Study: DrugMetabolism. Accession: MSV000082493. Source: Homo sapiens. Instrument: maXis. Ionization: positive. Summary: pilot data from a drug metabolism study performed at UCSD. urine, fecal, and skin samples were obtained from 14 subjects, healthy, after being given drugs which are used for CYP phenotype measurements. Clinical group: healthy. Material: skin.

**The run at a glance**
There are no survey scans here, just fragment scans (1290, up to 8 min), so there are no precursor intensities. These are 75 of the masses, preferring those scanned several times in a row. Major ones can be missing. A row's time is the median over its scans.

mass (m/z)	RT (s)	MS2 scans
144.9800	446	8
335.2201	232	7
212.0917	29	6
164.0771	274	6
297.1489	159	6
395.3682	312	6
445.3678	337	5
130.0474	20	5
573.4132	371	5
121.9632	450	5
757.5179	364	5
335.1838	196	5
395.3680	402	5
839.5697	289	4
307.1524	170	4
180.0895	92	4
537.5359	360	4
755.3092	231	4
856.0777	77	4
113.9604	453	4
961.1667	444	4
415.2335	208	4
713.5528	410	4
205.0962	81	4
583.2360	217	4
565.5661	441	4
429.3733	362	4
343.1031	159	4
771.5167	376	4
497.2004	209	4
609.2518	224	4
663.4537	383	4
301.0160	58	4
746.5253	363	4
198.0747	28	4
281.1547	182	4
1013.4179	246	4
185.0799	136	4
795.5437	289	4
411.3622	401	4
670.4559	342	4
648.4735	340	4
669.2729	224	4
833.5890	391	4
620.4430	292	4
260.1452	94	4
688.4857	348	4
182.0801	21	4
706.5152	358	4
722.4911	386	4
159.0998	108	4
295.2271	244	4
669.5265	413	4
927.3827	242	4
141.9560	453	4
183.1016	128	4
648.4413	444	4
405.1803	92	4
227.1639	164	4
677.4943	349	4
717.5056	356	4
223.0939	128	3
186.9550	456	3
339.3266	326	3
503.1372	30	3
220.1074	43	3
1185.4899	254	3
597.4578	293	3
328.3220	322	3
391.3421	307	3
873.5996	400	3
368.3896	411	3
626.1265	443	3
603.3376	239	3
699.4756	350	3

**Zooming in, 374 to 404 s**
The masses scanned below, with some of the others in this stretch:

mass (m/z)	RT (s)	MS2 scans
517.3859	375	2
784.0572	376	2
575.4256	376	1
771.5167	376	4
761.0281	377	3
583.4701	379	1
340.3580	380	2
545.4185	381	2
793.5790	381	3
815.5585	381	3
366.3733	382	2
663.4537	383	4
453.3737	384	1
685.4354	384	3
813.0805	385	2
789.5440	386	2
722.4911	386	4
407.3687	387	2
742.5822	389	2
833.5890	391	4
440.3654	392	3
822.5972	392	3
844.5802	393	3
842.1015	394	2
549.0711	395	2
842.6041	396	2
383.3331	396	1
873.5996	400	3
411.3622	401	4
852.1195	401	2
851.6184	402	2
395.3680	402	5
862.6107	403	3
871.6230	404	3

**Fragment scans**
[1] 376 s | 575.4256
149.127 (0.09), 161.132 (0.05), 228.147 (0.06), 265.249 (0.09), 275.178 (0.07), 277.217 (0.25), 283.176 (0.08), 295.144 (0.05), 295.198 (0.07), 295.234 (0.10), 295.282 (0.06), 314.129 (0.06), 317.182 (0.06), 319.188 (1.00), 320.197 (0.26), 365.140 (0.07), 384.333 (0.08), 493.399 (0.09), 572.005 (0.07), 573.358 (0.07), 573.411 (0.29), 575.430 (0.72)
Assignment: Low-mass fragments fit 161.132 C12H17+, 149.127 C6H17N2O2+. No confident formula. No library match.

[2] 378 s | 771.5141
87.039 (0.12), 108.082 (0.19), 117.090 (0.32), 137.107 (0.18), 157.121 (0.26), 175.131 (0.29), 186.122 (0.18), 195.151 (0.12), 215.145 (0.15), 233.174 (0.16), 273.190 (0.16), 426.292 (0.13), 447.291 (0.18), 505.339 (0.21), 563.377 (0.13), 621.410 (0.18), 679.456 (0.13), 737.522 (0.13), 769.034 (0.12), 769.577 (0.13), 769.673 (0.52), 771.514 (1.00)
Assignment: Mass differences fit H2S to 737.522. Low-mass fragments fit 108.082 C7H10N+. No confident formula. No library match.

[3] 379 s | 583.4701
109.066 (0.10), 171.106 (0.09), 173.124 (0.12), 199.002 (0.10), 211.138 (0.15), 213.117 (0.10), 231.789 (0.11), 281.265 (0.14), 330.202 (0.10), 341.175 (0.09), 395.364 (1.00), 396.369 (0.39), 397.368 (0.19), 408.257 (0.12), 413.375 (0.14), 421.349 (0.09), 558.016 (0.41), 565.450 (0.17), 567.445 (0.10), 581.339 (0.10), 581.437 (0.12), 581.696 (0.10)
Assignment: Best ion formula, uncertain: C38H63O4+. A better scan would help confirm this.

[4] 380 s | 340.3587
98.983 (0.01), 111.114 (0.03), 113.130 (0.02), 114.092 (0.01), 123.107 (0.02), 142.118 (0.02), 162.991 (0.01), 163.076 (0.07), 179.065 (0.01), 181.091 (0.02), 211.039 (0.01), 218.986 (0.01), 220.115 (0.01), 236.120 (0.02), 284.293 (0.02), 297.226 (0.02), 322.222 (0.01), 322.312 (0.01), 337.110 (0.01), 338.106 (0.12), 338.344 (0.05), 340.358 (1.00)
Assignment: Best ion formula, uncertain: C22H46NO+. A better scan would help confirm this.

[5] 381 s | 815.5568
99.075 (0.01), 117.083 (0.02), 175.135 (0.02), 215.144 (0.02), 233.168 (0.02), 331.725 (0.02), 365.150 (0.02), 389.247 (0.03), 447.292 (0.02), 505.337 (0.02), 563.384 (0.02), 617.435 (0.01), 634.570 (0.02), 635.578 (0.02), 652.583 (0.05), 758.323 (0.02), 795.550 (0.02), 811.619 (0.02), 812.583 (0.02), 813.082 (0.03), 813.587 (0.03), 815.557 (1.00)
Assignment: Best ion formula, uncertain: C46H81NaO8P+. This ion alone may not settle the call.

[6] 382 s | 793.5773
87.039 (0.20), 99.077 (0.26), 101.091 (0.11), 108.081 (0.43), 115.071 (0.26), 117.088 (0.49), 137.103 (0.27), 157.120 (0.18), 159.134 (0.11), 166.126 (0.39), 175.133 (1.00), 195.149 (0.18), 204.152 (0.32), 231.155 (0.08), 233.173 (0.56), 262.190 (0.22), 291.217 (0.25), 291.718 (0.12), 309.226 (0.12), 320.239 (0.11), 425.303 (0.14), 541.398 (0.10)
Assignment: Best ion formula, uncertain: C46H82O8P+. This ion alone may not settle the call.

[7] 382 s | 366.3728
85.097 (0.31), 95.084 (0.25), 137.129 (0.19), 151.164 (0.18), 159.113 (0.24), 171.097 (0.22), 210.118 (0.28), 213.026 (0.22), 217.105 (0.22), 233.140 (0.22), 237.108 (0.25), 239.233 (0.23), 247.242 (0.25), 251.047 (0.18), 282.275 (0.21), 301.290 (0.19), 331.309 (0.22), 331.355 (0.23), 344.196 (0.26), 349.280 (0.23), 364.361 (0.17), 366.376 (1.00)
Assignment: Ion formula C24H48NO+; adduct and structure open. A better scan would help confirm this.

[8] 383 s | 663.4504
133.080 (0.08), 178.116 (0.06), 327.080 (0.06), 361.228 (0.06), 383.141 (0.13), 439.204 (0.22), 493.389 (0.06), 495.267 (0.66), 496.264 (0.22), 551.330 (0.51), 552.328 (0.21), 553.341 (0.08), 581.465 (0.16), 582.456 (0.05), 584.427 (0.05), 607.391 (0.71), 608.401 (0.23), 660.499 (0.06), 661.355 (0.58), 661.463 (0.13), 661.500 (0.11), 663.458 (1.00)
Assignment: Tentatively Tris(2,4-di-tert-butylphenyl)phosphate, CC(C)(C)c1ccc(OP(=O)(Oc2ccc(C(C)(C)C)cc2C(C)(C)C)Oc2ccc(C(C)(C)C)cc2C(C)(C)C)c(C(C)(C)C)c1 or a related isomer (C42H63O4P, [M+H]+). (p = 0.58).
Ranked candidates for C42H63O4P [M+H]+:
  Tris(2,4-di-tert-butylphenyl)phosphate, CC(C)(C)c1ccc(OP(=O)(Oc2ccc(C(C)(C)C)cc2C(C)(C)C)Oc2ccc(C(C)(C)C)cc2C(C)(C)C)c(C(C)(C)C)c1: 44%
  tris(2,6-ditert-butylphenyl) phosphate, CC(C)(C)c1cccc(C(C)(C)C)c1OP(=O)(Oc1c(C(C)(C)C)cccc1C(C)(C)C)Oc1c(C(C)(C)C)cccc1C(C)(C)C: 4%
  not listed: 52%
Annotated peaks:
  663.458 = C42H64O4P+ precursor
  607.391 = C38H56O4P+
  581.465 = C42H61O+
  553.341 = C34H50O4P+
  551.330 = C34H48O4P+
  495.267 = C30H40O4P+
  439.204 = C26H32O4P+
  383.141 = C22H24O4P+

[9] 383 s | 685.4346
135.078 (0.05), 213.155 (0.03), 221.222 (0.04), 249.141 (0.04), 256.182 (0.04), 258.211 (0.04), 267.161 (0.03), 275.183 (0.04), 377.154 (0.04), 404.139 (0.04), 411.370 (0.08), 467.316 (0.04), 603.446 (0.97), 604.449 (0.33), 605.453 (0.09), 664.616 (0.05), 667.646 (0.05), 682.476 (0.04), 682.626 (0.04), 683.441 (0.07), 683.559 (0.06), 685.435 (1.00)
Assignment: Elutes with scan 8, and together they fit one molecule, C42H63O4P, as [M+H]+ there and [M+Na]+ here. Tentatively Tris(2,4-di-tert-butylphenyl)phosphate, CC(C)(C)c1ccc(OP(=O)(Oc2ccc(C(C)(C)C)cc2C(C)(C)C)Oc2ccc(C(C)(C)C)cc2C(C)(C)C)c(C(C)(C)C)c1 or a related isomer (C42H63O4P, [M+Na]+). This ion alone may not settle the call. (p = 0.54).
Annotated peaks:
  685.435 = C42H63NaO4P+ precursor
  603.446 = C42H60NaO+

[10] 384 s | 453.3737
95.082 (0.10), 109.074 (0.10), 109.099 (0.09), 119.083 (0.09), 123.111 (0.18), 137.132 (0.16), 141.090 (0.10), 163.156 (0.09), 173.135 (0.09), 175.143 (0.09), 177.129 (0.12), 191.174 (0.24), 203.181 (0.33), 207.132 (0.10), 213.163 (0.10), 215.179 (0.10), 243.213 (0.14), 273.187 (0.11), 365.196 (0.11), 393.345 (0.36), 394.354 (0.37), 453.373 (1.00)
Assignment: Ion formula C31H49O2+; adduct and structure open. A better scan would help confirm this.

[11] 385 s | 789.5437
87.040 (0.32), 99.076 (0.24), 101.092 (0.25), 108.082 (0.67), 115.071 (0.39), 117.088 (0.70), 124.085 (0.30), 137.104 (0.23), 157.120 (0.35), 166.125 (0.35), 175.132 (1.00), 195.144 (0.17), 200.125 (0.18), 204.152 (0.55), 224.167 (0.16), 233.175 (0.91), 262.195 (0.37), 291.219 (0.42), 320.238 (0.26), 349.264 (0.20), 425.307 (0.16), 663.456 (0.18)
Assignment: Best ion formula, uncertain: C46H78O8P+. This ion alone may not settle the call.

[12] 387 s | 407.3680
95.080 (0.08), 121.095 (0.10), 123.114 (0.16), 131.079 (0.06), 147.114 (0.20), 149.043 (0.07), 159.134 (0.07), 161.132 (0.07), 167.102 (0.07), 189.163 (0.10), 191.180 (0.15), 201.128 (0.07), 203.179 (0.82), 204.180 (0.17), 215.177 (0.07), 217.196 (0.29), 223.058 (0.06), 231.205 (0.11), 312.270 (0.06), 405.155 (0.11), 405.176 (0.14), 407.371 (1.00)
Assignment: Low-mass fragments fit 161.132 C12H17+, 131.079 C5H11N2O2+, 121.095 C4H13N2O2+. Formula candidates: C30H47+ 0.30. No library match.

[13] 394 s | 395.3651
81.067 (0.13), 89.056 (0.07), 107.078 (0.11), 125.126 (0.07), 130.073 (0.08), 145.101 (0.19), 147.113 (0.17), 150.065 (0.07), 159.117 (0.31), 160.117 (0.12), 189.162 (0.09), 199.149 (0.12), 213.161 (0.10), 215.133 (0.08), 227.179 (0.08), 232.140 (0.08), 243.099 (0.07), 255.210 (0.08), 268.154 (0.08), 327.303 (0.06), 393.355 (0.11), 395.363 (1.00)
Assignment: Best ion formula, uncertain: C29H47+. A better scan would help confirm this.

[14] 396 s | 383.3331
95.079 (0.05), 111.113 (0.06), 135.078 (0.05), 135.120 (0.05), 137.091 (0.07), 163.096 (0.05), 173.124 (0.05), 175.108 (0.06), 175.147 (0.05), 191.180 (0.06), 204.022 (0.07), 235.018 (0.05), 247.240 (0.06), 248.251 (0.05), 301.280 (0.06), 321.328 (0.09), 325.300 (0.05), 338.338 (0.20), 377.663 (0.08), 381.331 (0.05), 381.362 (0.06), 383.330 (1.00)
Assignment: Best ion formula, uncertain: C27H43O+. A better scan would help confirm this.

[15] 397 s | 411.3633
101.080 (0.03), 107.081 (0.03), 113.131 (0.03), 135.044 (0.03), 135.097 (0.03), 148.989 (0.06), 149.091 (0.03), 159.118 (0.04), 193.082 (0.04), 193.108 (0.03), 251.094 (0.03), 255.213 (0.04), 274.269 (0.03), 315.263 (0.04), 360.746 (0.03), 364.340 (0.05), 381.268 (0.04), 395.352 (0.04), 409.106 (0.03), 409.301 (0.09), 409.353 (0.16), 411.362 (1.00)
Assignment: Best ion formula, uncertain: C29H47O+. A better scan would help confirm this.

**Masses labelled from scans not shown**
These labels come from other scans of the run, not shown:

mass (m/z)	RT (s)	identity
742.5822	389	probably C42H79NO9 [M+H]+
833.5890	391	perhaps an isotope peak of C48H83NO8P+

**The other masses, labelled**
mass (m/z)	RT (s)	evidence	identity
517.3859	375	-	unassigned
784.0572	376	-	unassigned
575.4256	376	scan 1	unassigned
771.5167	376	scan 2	unassigned
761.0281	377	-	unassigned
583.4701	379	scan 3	tentatively C38H63O4+
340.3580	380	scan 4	tentatively C22H46NO+
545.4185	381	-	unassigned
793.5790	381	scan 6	tentatively C46H82O8P+
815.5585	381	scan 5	tentatively C46H81NaO8P+
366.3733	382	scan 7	probably C24H48NO+
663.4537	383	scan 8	tentatively Tris(2,4-di-tert-butylphenyl)phosphate or an isomer, C42H63O4P [M+H]+, usually a lab contaminant
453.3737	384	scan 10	probably C31H49O2+
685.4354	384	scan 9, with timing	probably [M+Na]+ of the molecule that gives 663.4537 (tentatively Tris(2,4-di-tert-butylphenyl)phosphate or an isomer), usually a lab contaminant
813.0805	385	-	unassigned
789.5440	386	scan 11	tentatively C46H78O8P+
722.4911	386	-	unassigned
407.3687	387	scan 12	unassigned
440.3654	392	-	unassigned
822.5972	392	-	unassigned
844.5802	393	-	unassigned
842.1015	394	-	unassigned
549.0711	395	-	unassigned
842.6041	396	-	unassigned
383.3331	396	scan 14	tentatively C27H43O+
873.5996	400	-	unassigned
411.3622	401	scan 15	tentatively C29H47O+
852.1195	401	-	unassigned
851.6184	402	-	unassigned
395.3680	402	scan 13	tentatively C29H47+
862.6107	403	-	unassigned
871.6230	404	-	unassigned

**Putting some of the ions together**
- At 383 s, 2 masses probably come from one molecule, tentatively Tris(2,4-di-tert-butylphenyl)phosphate or an isomer (C42H63O4P), usually a lab contaminant: 663.4537 [M+H]+ and 685.4354 [M+Na]+.